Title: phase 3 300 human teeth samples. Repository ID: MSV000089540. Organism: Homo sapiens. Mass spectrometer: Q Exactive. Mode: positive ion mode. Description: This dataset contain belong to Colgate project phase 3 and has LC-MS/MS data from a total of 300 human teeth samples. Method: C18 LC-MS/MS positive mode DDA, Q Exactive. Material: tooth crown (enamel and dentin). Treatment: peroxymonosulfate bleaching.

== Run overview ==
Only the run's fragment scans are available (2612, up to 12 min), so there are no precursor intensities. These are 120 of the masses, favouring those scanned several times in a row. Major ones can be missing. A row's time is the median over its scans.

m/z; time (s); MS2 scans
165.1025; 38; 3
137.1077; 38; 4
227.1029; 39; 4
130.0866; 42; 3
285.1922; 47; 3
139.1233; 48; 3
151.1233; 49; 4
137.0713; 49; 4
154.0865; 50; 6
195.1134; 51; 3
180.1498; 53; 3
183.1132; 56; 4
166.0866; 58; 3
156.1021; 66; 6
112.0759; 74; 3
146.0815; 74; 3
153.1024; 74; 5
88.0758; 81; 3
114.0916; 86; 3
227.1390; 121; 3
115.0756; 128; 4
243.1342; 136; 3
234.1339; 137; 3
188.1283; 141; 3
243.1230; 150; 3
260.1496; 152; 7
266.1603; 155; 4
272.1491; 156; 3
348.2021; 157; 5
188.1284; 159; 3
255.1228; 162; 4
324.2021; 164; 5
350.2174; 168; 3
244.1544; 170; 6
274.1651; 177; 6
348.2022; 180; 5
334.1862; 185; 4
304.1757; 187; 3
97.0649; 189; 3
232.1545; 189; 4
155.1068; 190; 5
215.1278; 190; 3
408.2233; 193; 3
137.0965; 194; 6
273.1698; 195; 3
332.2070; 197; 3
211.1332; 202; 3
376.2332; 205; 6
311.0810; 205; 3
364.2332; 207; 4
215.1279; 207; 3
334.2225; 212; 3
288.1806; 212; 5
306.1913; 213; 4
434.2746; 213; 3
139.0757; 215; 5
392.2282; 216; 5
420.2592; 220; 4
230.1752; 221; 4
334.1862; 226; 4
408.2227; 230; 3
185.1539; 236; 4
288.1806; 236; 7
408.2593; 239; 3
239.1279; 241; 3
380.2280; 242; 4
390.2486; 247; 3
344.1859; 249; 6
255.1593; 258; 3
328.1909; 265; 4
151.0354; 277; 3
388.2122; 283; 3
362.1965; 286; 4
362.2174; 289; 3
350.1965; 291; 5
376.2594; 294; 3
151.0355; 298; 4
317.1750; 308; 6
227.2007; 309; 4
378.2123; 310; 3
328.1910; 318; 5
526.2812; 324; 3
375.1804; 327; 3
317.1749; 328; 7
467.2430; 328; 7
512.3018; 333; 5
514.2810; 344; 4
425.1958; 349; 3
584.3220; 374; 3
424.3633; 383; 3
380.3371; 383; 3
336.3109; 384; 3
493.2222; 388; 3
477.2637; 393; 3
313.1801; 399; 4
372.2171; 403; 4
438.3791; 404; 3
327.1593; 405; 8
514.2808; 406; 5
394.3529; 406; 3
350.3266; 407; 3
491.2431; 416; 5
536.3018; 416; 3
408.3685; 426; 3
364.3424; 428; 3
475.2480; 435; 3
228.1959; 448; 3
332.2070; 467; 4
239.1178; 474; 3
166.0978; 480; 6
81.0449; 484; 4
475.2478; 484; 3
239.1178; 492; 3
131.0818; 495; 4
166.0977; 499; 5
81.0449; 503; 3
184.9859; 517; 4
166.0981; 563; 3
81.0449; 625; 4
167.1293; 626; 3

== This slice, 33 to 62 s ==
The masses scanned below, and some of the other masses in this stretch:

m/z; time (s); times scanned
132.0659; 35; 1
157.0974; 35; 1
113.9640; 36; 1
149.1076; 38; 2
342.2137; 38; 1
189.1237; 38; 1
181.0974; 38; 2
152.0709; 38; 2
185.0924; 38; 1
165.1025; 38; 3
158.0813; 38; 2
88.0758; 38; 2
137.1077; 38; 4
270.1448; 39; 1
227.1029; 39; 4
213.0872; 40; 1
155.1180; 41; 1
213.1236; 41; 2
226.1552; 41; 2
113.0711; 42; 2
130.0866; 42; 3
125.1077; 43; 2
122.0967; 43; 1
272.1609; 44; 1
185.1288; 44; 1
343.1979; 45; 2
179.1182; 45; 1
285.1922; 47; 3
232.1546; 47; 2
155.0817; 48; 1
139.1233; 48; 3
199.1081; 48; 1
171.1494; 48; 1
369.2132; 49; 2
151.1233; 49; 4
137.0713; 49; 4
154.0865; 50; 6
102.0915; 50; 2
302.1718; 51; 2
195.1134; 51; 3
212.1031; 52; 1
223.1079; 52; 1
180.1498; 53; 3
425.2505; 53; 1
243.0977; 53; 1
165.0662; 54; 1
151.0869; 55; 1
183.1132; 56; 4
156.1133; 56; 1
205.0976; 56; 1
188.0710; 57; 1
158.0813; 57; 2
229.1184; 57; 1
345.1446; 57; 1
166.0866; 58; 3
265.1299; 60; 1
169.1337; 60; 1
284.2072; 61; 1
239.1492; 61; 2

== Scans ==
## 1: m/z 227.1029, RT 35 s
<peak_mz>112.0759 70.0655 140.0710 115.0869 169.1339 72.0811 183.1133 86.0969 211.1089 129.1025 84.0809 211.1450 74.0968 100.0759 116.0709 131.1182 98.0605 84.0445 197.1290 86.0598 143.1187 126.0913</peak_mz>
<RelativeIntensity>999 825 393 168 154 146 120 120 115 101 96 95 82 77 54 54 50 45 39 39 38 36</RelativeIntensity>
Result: Likely formula C10H14N2O4 ([M+H]+, ion C10H15N2O4+).
Peaks: m/z 183.1133 C9H15N2O2+ (loss of CO2); m/z 140.0710 C7H10NO2+ (loss of C3H5NO2); m/z 129.1025 C6H13N2O+ (loss of C4H2O3); m/z 116.0709 C5H10NO2+ (loss of C5H5NO2); m/z 115.0869 C5H11N2O+ (loss of C5H4O3); m/z 112.0759 C6H10NO+ (loss of C4H5NO3); m/z 100.0759 C5H10NO+ (loss of C5H5NO3); m/z 98.0605 C5H8NO+ (loss of C5H7NO3); m/z 86.0969 C5H12N+ (loss of C5H3NO4); m/z 84.0809 C5H10N+ (loss of C5H5NO4); m/z 84.0445 C4H6NO+ (loss of C6H9NO3); m/z 74.0968 C4H12N+ (loss of C6H3NO4); m/z 72.0811 C4H10N+ (loss of C6H5NO4); m/z 70.0655 C4H8N+ (loss of C6H7NO4)

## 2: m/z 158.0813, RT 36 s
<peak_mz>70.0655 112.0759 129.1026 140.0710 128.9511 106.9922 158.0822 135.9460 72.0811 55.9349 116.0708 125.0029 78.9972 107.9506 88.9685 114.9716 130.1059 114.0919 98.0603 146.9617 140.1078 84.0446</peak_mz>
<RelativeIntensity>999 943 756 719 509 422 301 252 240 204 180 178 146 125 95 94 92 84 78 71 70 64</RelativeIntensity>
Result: Likely formula C7H11NO3 ([M+H]+, ion C7H12NO3+).
Peaks: m/z 158.0822 C7H12NO3+ precursor; m/z 140.0710 C7H10NO2+ (loss of H2O); m/z 116.0708 C5H10NO2+ (loss of C2H2O); m/z 114.0919 C6H12NO+ (loss of CO2); m/z 112.0759 C6H10NO+ (loss of CH2O2); m/z 98.0603 C5H8NO+ (loss of C2H4O2); m/z 84.0446 C4H6NO+ (loss of C3H6O2); m/z 72.0811 C4H10N+ (loss of C3H2O3); m/z 70.0655 C4H8N+ (loss of C3H4O3)
Ranked candidates for C7H11NO3 [M+H]+: N-acetylproline, CC(=O)N1CCCC1C(=O)O, p=0.46; not listed, p=0.54

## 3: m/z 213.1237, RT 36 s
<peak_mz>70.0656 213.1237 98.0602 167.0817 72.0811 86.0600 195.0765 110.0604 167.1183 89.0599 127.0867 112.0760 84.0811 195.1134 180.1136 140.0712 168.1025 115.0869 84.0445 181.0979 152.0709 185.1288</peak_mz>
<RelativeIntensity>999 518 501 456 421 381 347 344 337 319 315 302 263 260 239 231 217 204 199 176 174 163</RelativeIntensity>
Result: Likely formula C10H16N2O3 ([M+H]+, ion C10H17N2O3+).
Peaks: m/z 213.1237 C10H17N2O3+ precursor; m/z 195.1134 C10H15N2O2+ (loss of H2O); m/z 185.1288 C9H17N2O2+ (loss of CO); m/z 181.0979 C9H13N2O2+ (loss of CH4O); m/z 168.1025 C9H14NO2+ (loss of CH3NO); m/z 167.1183 C9H15N2O+ (loss of CH2O2); m/z 167.0817 C8H11N2O2+ (loss of C2H6O); m/z 152.0709 C8H10NO2+ (loss of C2H7NO); m/z 140.0712 C7H10NO2+ (loss of C3H7NO); m/z 127.0867 C6H11N2O+ (loss of C4H6O2); m/z 115.0869 C5H11N2O+ (loss of C5H6O2); m/z 112.0760 C6H10NO+ (loss of C4H7NO2); m/z 110.0604 C6H8NO+ (loss of C4H9NO2); m/z 98.0602 C5H8NO+ (loss of C5H9NO2); m/z 89.0599 C4H9O2+ (loss of C6H8N2O); m/z 86.0600 C4H8NO+ (loss of C6H9NO2); m/z 84.0811 C5H10N+ (loss of C5H7NO3); m/z 84.0445 C4H6NO+ (loss of C6H11NO2); m/z 72.0811 C4H10N+ (loss of C6H7NO3); m/z 70.0656 C4H8N+ (loss of C6H9NO3)

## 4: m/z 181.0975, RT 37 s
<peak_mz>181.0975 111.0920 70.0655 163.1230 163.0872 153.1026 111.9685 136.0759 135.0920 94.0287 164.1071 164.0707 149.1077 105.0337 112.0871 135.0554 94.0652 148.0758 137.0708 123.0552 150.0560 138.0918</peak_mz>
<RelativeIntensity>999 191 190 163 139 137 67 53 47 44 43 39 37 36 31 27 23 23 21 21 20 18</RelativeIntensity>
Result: Ion formula C9H13N2O2+; adduct and structure open.
Peaks: m/z 181.0975 C9H13N2O2+ precursor; m/z 164.0707 C9H10NO2+ (loss of NH3); m/z 163.0872 C9H11N2O+ (loss of H2O); m/z 153.1026 C8H13N2O+ (loss of CO); m/z 150.0560 C8H8NO2+ (loss of CH5N); m/z 138.0918 C8H12NO+ (loss of HNCO); m/z 137.0708 C7H9N2O+ (loss of C2H4O); m/z 136.0759 C8H10NO+ (loss of CH3NO); m/z 135.0920 C8H11N2+ (loss of CH2O2); m/z 135.0554 C7H7N2O+ (loss of C2H6O); m/z 123.0552 C6H7N2O+ (loss of C3H6O); m/z 111.0920 C6H11N2+ (loss of C3H2O2); m/z 105.0337 C7H5O+ (loss of C2H8N2O); m/z 94.0652 C6H8N+ (loss of C3H5NO2); m/z 94.0287 C5H4NO+ (loss of C4H9NO); m/z 70.0655 C4H8N+ (loss of C5H5NO2)

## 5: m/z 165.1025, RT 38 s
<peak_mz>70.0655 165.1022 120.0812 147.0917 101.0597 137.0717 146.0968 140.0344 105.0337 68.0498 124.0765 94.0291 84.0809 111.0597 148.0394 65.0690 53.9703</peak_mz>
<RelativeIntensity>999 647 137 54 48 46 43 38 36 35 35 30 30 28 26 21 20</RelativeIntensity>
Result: Ion formula C9H13N2O+; adduct and structure open.
Peaks: m/z 165.1022 C9H13N2O+ precursor; m/z 147.0917 C9H11N2+ (loss of H2O); m/z 137.0717 C7H9N2O+ (loss of C2H4); m/z 120.0812 C8H10N+ (loss of CH3NO); m/z 70.0655 C4H8N+ (loss of C5H5NO)

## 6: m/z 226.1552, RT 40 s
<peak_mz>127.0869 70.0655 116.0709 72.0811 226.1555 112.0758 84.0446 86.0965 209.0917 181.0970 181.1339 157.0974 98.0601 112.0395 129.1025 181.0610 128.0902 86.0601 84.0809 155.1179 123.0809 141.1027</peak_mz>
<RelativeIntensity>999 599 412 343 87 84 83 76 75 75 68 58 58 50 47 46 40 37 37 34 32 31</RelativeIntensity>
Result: Ion formula C11H20N3O2+; adduct and structure open.
Peaks: m/z 226.1555 C11H20N3O2+ precursor; m/z 181.1339 C10H17N2O+ (loss of CH3NO); m/z 181.0970 C9H13N2O2+ (loss of C2H7N); m/z 157.0974 C7H13N2O2+ (loss of C4H7N); m/z 129.1025 C6H13N2O+ (loss of C5H7NO); m/z 127.0869 C6H11N2O+ (loss of C5H9NO); m/z 116.0709 C5H10NO2+ (loss of C6H10N2); m/z 112.0758 C6H10NO+ (loss of C5H10N2O); m/z 112.0395 C5H6NO2+ (loss of C6H14N2); m/z 98.0601 C5H8NO+ (loss of C6H12N2O); m/z 86.0965 C5H12N+ (loss of C6H8N2O2); m/z 84.0446 C4H6NO+ (loss of C7H14N2O); m/z 72.0811 C4H10N+ (loss of C7H10N2O2); m/z 70.0655 C4H8N+ (loss of C7H12N2O2)

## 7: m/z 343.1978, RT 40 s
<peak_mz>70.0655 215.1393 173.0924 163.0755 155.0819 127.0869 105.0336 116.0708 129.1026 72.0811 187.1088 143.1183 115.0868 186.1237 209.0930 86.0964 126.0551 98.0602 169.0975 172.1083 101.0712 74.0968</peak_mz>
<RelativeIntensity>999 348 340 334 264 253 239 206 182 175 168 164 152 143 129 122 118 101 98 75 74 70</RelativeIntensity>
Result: Likely formula C15H26N4O5 ([M+H]+, ion C15H27N4O5+).
Peaks: m/z 215.1393 C10H19N2O3+ (loss of C5H8N2O2); m/z 209.0930 C10H13N2O3+ (loss of C5H14N2O2); m/z 187.1088 C8H15N2O3+ (loss of C7H12N2O2); m/z 186.1237 C8H16N3O2+ (loss of C7H11NO3); m/z 173.0924 C7H13N2O3+ (loss of C8H14N2O2); m/z 172.1083 C7H14N3O2+ (loss of C8H13NO3); m/z 169.0975 C8H13N2O2+ (loss of C7H14N2O3); m/z 163.0755 C10H11O2+ (loss of C5H16N4O3); m/z 155.0819 C7H11N2O2+ (loss of C8H16N2O3); m/z 143.1183 C7H15N2O+; m/z 129.1026 C6H13N2O+; m/z 127.0869 C6H11N2O+; m/z 126.0551 C6H8NO2+; m/z 116.0708 C5H10NO2+; m/z 115.0868 C5H11N2O+; m/z 105.0336 C7H5O+; m/z 101.0712 C4H9N2O+; m/z 98.0602 C5H8NO+; m/z 86.0964 C5H12N+; m/z 74.0968 C4H12N+; m/z 72.0811 C4H10N+; m/z 70.0655 C4H8N+

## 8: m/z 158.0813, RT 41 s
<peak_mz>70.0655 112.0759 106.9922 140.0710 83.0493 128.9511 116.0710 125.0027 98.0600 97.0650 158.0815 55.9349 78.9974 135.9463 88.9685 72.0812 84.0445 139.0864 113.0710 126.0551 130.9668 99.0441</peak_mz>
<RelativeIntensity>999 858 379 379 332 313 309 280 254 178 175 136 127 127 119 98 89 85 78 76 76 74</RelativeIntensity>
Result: Likely formula C7H11NO3 ([M+H]+, ion C7H12NO3+).
Peaks: m/z 158.0815 C7H12NO3+ precursor; m/z 140.0710 C7H10NO2+ (loss of H2O); m/z 126.0551 C6H8NO2+ (loss of CH4O); m/z 116.0710 C5H10NO2+ (loss of C2H2O); m/z 112.0759 C6H10NO+ (loss of CH2O2); m/z 99.0441 C5H7O2+ (loss of C2H5NO); m/z 98.0600 C5H8NO+ (loss of C2H4O2); m/z 97.0650 C6H9O+ (loss of CH3NO2); m/z 84.0445 C4H6NO+ (loss of C3H6O2); m/z 83.0493 C5H7O+ (loss of C2H5NO2); m/z 72.0812 C4H10N+ (loss of C3H2O3); m/z 70.0655 C4H8N+ (loss of C3H4O3)
Ranked candidates for C7H11NO3 [M+H]+: N-acetylproline, CC(=O)N1CCCC1C(=O)O, p=0.45; not listed, p=0.55

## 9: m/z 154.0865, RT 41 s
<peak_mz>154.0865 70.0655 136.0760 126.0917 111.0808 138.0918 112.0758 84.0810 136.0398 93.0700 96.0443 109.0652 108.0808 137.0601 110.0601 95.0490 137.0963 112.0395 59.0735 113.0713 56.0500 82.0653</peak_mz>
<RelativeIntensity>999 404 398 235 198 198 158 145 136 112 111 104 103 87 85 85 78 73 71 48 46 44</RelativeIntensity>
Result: Ion formula C8H12NO2+; adduct and structure open.
Peaks: m/z 154.0865 C8H12NO2+ precursor; m/z 137.0601 C8H9O2+ (loss of NH3); m/z 136.0760 C8H10NO+ (loss of H2O); m/z 126.0917 C7H12NO+ (loss of CO); m/z 112.0758 C6H10NO+ (loss of C2H2O); m/z 112.0395 C5H6NO2+ (loss of C3H6); m/z 111.0808 C7H11O+ (loss of HNCO); m/z 110.0601 C6H8NO+ (loss of C2H4O); m/z 109.0652 C7H9O+ (loss of CH3NO); m/z 108.0808 C7H10N+ (loss of CH2O2); m/z 96.0443 C5H6NO+ (loss of C3H6O); m/z 95.0490 C6H7O+ (loss of C2H5NO); m/z 93.0700 C7H9+ (loss of CH3NO2); m/z 84.0810 C5H10N+ (loss of C3H2O2); m/z 82.0653 C5H8N+ (loss of C3H4O2); m/z 70.0655 C4H8N+ (loss of C4H4O2); m/z 56.0500 C3H6N+ (loss of C5H6O2)

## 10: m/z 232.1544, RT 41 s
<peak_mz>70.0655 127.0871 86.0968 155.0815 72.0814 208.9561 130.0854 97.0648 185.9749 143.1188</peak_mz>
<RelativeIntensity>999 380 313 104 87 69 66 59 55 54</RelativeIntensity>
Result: Ion formula C11H22NO4+; adduct and structure open. Class: Carboxylic acids and derivatives.
Peaks: m/z 97.0648 C6H9O+ (loss of C5H13NO3); m/z 86.0968 C5H12N+ (loss of C6H10O4); m/z 72.0814 C4H10N+ (loss of C7H12O4); m/z 70.0655 C4H8N+ (loss of C7H14O4)

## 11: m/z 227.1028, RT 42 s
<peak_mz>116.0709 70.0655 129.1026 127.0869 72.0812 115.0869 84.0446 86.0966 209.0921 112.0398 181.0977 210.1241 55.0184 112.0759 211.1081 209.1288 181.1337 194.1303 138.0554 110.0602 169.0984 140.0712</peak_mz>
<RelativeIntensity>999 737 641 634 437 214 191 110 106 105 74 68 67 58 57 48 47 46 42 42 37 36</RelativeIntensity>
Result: Likely formula C10H14N2O4 ([M+H]+, ion C10H15N2O4+). Class: Carboxylic acids and derivatives.
Peaks: m/z 209.0921 C10H13N2O3+ (loss of H2O); m/z 181.0977 C9H13N2O2+ (loss of CH2O2); m/z 138.0554 C7H8NO2+ (loss of C3H7NO2); m/z 129.1026 C6H13N2O+ (loss of C4H2O3); m/z 127.0869 C6H11N2O+ (loss of C4H4O3); m/z 116.0709 C5H10NO2+ (loss of C5H5NO2); m/z 115.0869 C5H11N2O+ (loss of C5H4O3); m/z 112.0759 C6H10NO+ (loss of C4H5NO3); m/z 112.0398 C5H6NO2+ (loss of C5H9NO2); m/z 110.0602 C6H8NO+ (loss of C4H7NO3); m/z 86.0966 C5H12N+ (loss of C5H3NO4); m/z 84.0446 C4H6NO+ (loss of C6H9NO3); m/z 72.0812 C4H10N+ (loss of C6H5NO4); m/z 70.0655 C4H8N+ (loss of C6H7NO4); m/z 55.0184 C3H3O+ (loss of C7H12N2O3)

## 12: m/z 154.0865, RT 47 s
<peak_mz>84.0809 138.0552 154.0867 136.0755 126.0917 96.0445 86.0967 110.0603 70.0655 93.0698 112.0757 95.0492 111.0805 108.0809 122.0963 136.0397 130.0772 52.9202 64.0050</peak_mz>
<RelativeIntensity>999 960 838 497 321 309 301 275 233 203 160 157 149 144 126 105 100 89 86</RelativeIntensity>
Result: Ion formula C8H12NO2+; adduct and structure open.
Peaks: m/z 154.0867 C8H12NO2+ precursor; m/z 138.0552 C7H8NO2+ (loss of CH4); m/z 136.0755 C8H10NO+ (loss of H2O); m/z 126.0917 C7H12NO+ (loss of CO); m/z 112.0757 C6H10NO+ (loss of C2H2O); m/z 111.0805 C7H11O+ (loss of HNCO); m/z 110.0603 C6H8NO+ (loss of C2H4O); m/z 108.0809 C7H10N+ (loss of CH2O2); m/z 96.0445 C5H6NO+ (loss of C3H6O); m/z 95.0492 C6H7O+ (loss of C2H5NO); m/z 93.0698 C7H9+ (loss of CH3NO2); m/z 84.0809 C5H10N+ (loss of C3H2O2); m/z 70.0655 C4H8N+ (loss of C4H4O2)

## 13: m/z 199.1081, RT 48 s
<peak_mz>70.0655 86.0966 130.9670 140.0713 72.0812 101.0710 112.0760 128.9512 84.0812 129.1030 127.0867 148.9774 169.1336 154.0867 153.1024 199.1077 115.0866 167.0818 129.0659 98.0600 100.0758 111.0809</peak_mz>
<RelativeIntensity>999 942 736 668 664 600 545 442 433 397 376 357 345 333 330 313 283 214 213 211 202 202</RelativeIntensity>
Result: Likely formula C9H14N2O3 ([M+H]+, ion C9H15N2O3+).
Peaks: m/z 199.1077 C9H15N2O3+ precursor; m/z 167.0818 C8H11N2O2+ (loss of CH4O); m/z 154.0867 C8H12NO2+ (loss of CH3NO); m/z 153.1024 C8H13N2O+ (loss of CH2O2); m/z 140.0713 C7H10NO2+ (loss of C2H5NO); m/z 129.1030 C6H13N2O+ (loss of C3H2O2); m/z 129.0659 C5H9N2O2+ (loss of C4H6O); m/z 127.0867 C6H11N2O+ (loss of C3H4O2); m/z 115.0866 C5H11N2O+ (loss of C4H4O2); m/z 112.0760 C6H10NO+ (loss of C3H5NO2); m/z 111.0809 C7H11O+ (loss of C2H4N2O2); m/z 101.0710 C4H9N2O+ (loss of C5H6O2); m/z 100.0758 C5H10NO+ (loss of C4H5NO2); m/z 98.0600 C5H8NO+ (loss of C4H7NO2); m/z 86.0966 C5H12N+ (loss of C4H3NO3); m/z 84.0812 C5H10N+ (loss of C4H5NO3); m/z 72.0812 C4H10N+ (loss of C5H5NO3); m/z 70.0655 C4H8N+ (loss of C5H7NO3)

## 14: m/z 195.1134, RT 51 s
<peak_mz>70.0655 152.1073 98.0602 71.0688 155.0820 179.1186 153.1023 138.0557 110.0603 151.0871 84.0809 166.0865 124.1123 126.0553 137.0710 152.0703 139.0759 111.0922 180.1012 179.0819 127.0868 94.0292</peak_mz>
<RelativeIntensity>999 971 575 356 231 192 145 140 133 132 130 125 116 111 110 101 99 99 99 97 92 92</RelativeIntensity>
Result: Tentative composition C10H15N2O2+.
Peaks: m/z 179.0819 C9H11N2O2+ (loss of CH4); m/z 166.0865 C9H12NO2+ (loss of CH3N); m/z 155.0820 C7H11N2O2+ (loss of C3H4); m/z 153.1023 C8H13N2O+ (loss of C2H2O); m/z 152.1073 C9H14NO+ (loss of HNCO); m/z 152.0703 C8H10NO2+ (loss of C2H5N); m/z 151.0871 C8H11N2O+ (loss of C2H4O); m/z 139.0759 C8H11O2+ (loss of C2H4N2); m/z 138.0557 C7H8NO2+ (loss of C3H7N); m/z 137.0710 C7H9N2O+ (loss of C3H6O); m/z 127.0868 C6H11N2O+ (loss of C4H4O); m/z 126.0553 C6H8NO2+ (loss of C4H7N); m/z 124.1123 C8H14N+ (loss of C2HNO2); m/z 111.0922 C6H11N2+ (loss of C4H4O2); m/z 110.0603 C6H8NO+ (loss of C4H7NO); m/z 98.0602 C5H8NO+ (loss of C5H7NO); m/z 94.0292 C5H4NO+ (loss of C5H11NO); m/z 84.0809 C5H10N+ (loss of C5H5NO2); m/z 70.0655 C4H8N+ (loss of C6H7NO2)

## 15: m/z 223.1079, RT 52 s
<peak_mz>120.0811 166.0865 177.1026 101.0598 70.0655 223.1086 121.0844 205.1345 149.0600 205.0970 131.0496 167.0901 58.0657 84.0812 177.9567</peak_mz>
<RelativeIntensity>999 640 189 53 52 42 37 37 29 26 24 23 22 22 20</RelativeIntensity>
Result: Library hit: Glycyl-L-phenylalanine; C11H14N2O3; [M+H]+; NCC(=O)NC(Cc1ccccc1)C(=O)O.
Peaks: m/z 223.1086 C11H15N2O3+ precursor; m/z 205.0970 C11H13N2O2+ (loss of H2O); m/z 177.1026 C10H13N2O+ (loss of CH2O2); m/z 166.0865 C9H12NO2+ (piece *NC(Cc1ccccc1)C(=O)O); m/z 149.0600 C9H9O2+ (piece *C(Cc1ccccc1)C(=O)O); m/z 131.0496 C9H7O+ (loss of C2H8N2O2); m/z 120.0811 C8H10N+ phenylalanine immonium; m/z 58.0657 C3H8N+ (loss of C8H7NO3)

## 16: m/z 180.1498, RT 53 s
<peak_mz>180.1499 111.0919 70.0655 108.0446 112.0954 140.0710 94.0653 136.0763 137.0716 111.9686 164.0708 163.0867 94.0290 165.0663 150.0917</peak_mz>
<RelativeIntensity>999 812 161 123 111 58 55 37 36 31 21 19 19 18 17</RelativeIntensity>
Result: Ion formula C10H18N3+; adduct and structure open. This scan alone may not settle the call.
Peaks: m/z 180.1499 C10H18N3+ precursor; m/z 111.0919 C6H11N2+ (loss of C4H7N); m/z 94.0653 C6H8N+ (loss of C4H10N2); m/z 70.0655 C4H8N+ (loss of C6H10N2)

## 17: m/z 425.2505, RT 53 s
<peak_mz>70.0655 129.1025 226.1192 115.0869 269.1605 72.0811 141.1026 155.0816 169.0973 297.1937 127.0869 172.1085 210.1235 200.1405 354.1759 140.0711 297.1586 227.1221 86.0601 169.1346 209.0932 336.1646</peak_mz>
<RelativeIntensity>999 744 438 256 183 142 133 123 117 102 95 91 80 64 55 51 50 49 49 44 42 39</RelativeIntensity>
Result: Likely formula C19H32N6O5 ([M+H]+, ion C19H33N6O5+).
Peaks: m/z 297.1937 C14H25N4O3+ (loss of C5H8N2O2); m/z 269.1605 C12H21N4O3+ (loss of C7H12N2O2); m/z 226.1192 C10H16N3O3+ (loss of C9H17N3O2); m/z 210.1235 C10H16N3O2+; m/z 209.0932 C10H13N2O3+; m/z 200.1405 C9H18N3O2+; m/z 172.1085 C7H14N3O2+; m/z 169.1346 C9H17N2O+; m/z 169.0973 C8H13N2O2+; m/z 155.0816 C7H11N2O2+; m/z 141.1026 C7H13N2O+; m/z 140.0711 C7H10NO2+; m/z 129.1025 C6H13N2O+; m/z 127.0869 C6H11N2O+; m/z 115.0869 C5H11N2O+; m/z 86.0601 C4H8NO+; m/z 72.0811 C4H10N+; m/z 70.0655 C4H8N+

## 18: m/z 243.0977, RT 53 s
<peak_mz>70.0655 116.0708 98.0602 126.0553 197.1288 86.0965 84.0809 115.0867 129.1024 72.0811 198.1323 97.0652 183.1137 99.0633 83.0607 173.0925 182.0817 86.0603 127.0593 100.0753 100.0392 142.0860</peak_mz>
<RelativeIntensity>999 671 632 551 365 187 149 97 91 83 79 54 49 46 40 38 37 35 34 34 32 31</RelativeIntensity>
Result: Likely formula C10H14N2O5 ([M+H]+, ion C10H15N2O5+). Class: Carboxylic acids and derivatives.
Peaks: m/z 129.1024 C6H13N2O+ (loss of C4H2O4); m/z 126.0553 C6H8NO2+ (loss of C4H7NO3); m/z 116.0708 C5H10NO2+ (loss of C5H5NO3); m/z 115.0867 C5H11N2O+ (loss of C5H4O4); m/z 98.0602 C5H8NO+ (loss of C5H7NO4); m/z 97.0652 C6H9O+ (loss of C4H6N2O4); m/z 86.0965 C5H12N+ (loss of C5H3NO5); m/z 84.0809 C5H10N+ (loss of C5H5NO5); m/z 72.0811 C4H10N+ (loss of C6H5NO5); m/z 70.0655 C4H8N+ (loss of C6H7NO5)

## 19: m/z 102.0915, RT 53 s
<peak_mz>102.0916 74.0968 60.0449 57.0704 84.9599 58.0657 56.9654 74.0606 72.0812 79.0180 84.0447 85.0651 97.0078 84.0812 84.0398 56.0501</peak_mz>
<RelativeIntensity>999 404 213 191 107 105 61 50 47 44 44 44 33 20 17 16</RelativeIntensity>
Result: Ion formula C5H12NO+; adduct and structure open.
Peaks: m/z 102.0916 C5H12NO+ precursor; m/z 85.0651 C5H9O+ (loss of NH3); m/z 84.0812 C5H10N+ (loss of H2O); m/z 74.0968 C4H12N+ (loss of CO); m/z 74.0606 C3H8NO+ (loss of C2H4); m/z 72.0812 C4H10N+ (loss of CH2O); m/z 60.0449 C2H6NO+ (loss of C3H6); m/z 58.0657 C3H8N+ (loss of C2H4O); m/z 57.0704 C4H9+ (loss of CH3NO)

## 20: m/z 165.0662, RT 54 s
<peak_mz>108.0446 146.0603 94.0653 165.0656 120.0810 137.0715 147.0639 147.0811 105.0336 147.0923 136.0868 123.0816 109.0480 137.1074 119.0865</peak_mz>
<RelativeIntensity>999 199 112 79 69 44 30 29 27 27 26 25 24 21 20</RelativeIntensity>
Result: Likely formula C8H8N2O2 ([M+H]+, ion C8H9N2O2+).
Peaks: m/z 165.0656 C8H9N2O2+ precursor; m/z 137.0715 C7H9N2O+ (loss of CO); m/z 108.0446 C6H6NO+ (loss of C2H3NO); m/z 94.0653 C6H8N+ (loss of C2HNO2)

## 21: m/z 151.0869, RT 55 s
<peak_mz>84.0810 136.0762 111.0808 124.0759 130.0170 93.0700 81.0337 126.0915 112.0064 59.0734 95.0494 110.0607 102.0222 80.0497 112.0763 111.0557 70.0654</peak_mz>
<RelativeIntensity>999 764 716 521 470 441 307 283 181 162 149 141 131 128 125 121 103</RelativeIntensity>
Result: Ion formula C8H11N2O+; adduct and structure open.
Peaks: m/z 124.0759 C7H10NO+ (loss of HCN); m/z 112.0763 C6H10NO+ (loss of C2HN); m/z 111.0808 C7H11O+ (loss of CN2); m/z 111.0557 C5H7N2O+ (loss of C3H4); m/z 110.0607 C6H8NO+ (loss of C2H3N); m/z 95.0494 C6H7O+ (loss of C2H4N2); m/z 93.0700 C7H9+ (loss of CH2N2O); m/z 84.0810 C5H10N+ (loss of C3HNO); m/z 81.0337 C5H5O+ (loss of C3H6N2); m/z 80.0497 C5H6N+ (loss of C3H5NO); m/z 70.0654 C4H8N+ (loss of C4H3NO)
Ranked candidates for C8H12N2O2 [M+H-H2O]+: Hexamethylene diisocyanate, O=C=NCCCCCCN=C=O, p=0.15; not listed, p=0.85

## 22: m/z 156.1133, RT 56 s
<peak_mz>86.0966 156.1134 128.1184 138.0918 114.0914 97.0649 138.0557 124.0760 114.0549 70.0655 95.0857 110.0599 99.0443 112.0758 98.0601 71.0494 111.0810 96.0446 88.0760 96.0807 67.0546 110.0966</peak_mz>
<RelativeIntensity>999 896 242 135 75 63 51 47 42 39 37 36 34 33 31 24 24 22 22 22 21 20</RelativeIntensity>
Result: Likely formula C7H13N3O ([M+H]+, ion C7H14N3O+).
Peaks: m/z 156.1134 C7H14N3O+ precursor; m/z 128.1184 C6H14N3+ (loss of CO); m/z 114.0914 C6H12NO+ (loss of CH2N2); m/z 97.0649 C6H9O+ (loss of CH5N3); m/z 86.0966 C5H12N+ (loss of C2H2N2O)
Ranked candidates for C7H13N3O [M+H]+: 2-amino-4-(2-methylpropyl)-1,4-dihydroimidazol-5-one, CC(C)CC1N=C(N)NC1=O, p=0.23; 2-amino-4-butyl-1,4-dihydroimidazol-5-one, CCCCC1N=C(N)NC1=O, p=0.08; 4-imino-5-(2-methylpropyl)imidazolidin-2-one, CC(C)CC1NC(=O)NC1=N, p=0.04; not listed, p=0.65

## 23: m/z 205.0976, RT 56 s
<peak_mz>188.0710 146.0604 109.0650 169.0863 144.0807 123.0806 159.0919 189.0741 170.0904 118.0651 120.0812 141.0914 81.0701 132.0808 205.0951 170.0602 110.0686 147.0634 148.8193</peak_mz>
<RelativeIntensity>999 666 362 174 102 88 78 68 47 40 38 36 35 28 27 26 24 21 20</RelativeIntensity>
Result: Formula C11H12N2O2, ion [M+H]+. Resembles Tryptophan (C(=O)(O)C(N)Cc1c[nH]c2ccccc12) but not peak for peak; possibly an isomer. Ambiguous: O=C(O)CNCc1c[nH]c2ccccc12 fits too.
Peaks: m/z 205.0951 C11H13N2O2+ precursor; m/z 188.0710 C11H10NO2+ (loss of NH3); m/z 170.0602 C11H8NO+ (loss of H2O + NH3); m/z 159.0919 C10H11N2+ (loss of CH2O2); m/z 146.0604 C9H8NO+ (loss of C2H5NO); m/z 144.0807 C10H10N+ (loss of CH3NO2); m/z 132.0808 C9H10N+ (loss of C2H3NO2); m/z 118.0651 C8H8N+ (loss of C3H5NO2)

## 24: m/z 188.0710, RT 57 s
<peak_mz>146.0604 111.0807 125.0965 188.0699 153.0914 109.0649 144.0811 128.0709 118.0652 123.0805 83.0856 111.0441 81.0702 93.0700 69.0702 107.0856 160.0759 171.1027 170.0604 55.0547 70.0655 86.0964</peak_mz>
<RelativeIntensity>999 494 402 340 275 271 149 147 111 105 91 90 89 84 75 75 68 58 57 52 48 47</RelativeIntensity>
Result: Elutes with scan 23, and the two masses fit one molecule, C11H12N2O2, as [M+H]+ there and [M+H-NH3]+ here. The ion is then C11H10NO2+.

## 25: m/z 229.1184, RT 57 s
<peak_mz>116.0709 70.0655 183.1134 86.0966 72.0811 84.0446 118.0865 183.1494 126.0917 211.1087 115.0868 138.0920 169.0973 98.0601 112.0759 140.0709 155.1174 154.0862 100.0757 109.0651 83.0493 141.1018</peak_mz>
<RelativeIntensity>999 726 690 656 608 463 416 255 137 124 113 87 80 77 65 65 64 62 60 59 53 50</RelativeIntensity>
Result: Tentative: Pyroglutamylvaline (C10H16N2O4, [M+H]+), CC(C)C(NC(=O)C1CCC(=O)N1)C(=O)O, or a close isomer.
Peaks: m/z 211.1087 C10H15N2O3+ (loss of H2O); m/z 183.1134 C9H15N2O2+ (loss of CH2O2); m/z 155.1174 C8H15N2O+ (loss of C2H2O3); m/z 138.0920 C8H12NO+ (loss of C2H5NO3); m/z 118.0865 C5H12NO2+ (loss of C5H5NO2); m/z 116.0709 C5H10NO2+ (loss of C5H7NO2); m/z 100.0757 C5H10NO+ (loss of C5H7NO3); m/z 86.0966 C5H12N+ (loss of C5H5NO4); m/z 84.0446 C4H6NO+ (loss of C6H11NO3); m/z 72.0811 C4H10N+ (loss of C6H7NO4); m/z 70.0655 C4H8N+ (loss of C6H9NO4)

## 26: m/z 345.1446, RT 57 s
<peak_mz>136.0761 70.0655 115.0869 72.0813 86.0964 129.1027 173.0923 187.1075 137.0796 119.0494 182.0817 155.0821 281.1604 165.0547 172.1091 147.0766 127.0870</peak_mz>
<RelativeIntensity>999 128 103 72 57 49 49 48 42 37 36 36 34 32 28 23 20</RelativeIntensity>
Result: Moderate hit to Tyr-Tyr, C(O)(=NC(Cc1ccc(O)cc1)C(=O)O)C(N)Cc1ccc(O)cc1; C18H20N2O5 as [M+H]+. The formula is firmer than the structure.
Peaks: m/z 182.0817 C9H12NO3+ (loss of C9H9NO2); m/z 165.0547 C9H9O3+ (loss of C9H12N2O2); m/z 136.0761 C8H10NO+; m/z 119.0494 C8H7O+

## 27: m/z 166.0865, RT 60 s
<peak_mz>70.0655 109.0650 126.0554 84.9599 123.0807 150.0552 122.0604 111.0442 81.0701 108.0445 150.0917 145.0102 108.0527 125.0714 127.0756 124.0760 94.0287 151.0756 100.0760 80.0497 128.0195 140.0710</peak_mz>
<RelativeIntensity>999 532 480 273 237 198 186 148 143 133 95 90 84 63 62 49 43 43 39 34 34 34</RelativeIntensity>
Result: Ion formula C9H12NO2+; adduct and structure open.
Peaks: m/z 150.0552 C8H8NO2+ (loss of CH4); m/z 127.0756 C7H11O2+ (loss of C2HN); m/z 126.0554 C6H8NO2+ (loss of C3H4); m/z 124.0760 C7H10NO+ (loss of C2H2O); m/z 122.0604 C7H8NO+ (loss of C2H4O); m/z 111.0442 C6H7O2+ (loss of C3H5N); m/z 109.0650 C7H9O+ (loss of C2H3NO); m/z 108.0445 C6H6NO+ (loss of C3H6O); m/z 94.0287 C5H4NO+ (loss of C4H8O); m/z 81.0701 C6H9+ (loss of C3H3NO2); m/z 70.0655 C4H8N+ (loss of C5H4O2)

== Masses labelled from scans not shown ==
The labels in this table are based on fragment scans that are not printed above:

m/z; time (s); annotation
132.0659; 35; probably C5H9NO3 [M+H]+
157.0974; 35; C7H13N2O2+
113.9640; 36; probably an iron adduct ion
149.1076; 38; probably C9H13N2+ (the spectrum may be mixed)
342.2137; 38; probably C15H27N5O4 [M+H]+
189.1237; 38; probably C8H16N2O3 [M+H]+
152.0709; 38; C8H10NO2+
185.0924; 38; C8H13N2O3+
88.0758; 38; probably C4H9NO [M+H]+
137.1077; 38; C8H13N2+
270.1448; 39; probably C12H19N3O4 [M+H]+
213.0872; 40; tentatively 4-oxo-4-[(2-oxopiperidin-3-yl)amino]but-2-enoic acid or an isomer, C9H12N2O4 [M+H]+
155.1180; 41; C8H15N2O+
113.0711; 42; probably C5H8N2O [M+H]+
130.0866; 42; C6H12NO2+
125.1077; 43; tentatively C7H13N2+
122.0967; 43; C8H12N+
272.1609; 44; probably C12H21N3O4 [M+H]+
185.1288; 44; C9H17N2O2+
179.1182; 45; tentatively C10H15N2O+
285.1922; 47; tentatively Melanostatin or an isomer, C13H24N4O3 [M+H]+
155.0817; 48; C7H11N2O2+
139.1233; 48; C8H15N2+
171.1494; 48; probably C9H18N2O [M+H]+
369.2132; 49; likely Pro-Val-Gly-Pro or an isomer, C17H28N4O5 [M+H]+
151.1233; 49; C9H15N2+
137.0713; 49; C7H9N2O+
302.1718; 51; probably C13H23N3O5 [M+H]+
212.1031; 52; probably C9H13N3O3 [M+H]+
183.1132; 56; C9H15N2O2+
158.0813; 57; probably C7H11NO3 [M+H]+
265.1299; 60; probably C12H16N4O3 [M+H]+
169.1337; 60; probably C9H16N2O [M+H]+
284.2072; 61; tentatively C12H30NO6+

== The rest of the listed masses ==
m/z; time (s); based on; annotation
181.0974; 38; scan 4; C9H13N2O2+
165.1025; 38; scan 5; C9H13N2O+
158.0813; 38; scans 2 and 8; probably C7H11NO3 [M+H]+
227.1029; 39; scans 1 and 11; probably C10H14N2O4 [M+H]+
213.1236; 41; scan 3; probably C10H16N2O3 [M+H]+
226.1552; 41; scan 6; C11H20N3O2+
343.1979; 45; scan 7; probably C15H26N4O5 [M+H]+
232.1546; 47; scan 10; C11H22NO4+
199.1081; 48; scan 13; probably C9H14N2O3 [M+H]+
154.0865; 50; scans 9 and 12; C8H12NO2+
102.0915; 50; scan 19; C5H12NO+
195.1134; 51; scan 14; tentatively C10H15N2O2+
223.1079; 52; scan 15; putatively Glycyl-L-phenylalanine, C11H14N2O3 [M+H]+
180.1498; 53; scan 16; probably C10H18N3+
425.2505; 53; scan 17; probably C19H32N6O5 [M+H]+
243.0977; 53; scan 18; probably C10H14N2O5 [M+H]+
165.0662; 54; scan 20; probably C8H8N2O2 [M+H]+
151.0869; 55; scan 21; C8H11N2O+
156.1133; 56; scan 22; probably C7H13N3O [M+H]+
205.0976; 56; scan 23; tentatively Tryptophan or an isomer, C11H12N2O2 [M+H]+
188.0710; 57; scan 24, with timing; probably [M+H-NH3]+ of the molecule that gives 205.0976 (tentatively Tryptophan or an isomer)
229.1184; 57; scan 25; tentatively Pyroglutamylvaline or an isomer, C10H16N2O4 [M+H]+
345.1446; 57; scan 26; tentatively Tyr-Tyr or an isomer, C18H20N2O5 [M+H]+
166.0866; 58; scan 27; C9H12NO2+
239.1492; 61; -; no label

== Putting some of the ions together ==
- At 56 s, 2 masses probably come from one molecule, tentatively Tryptophan or an isomer (C11H12N2O2): 205.0976 [M+H]+ and 188.0710 [M+H-NH3]+.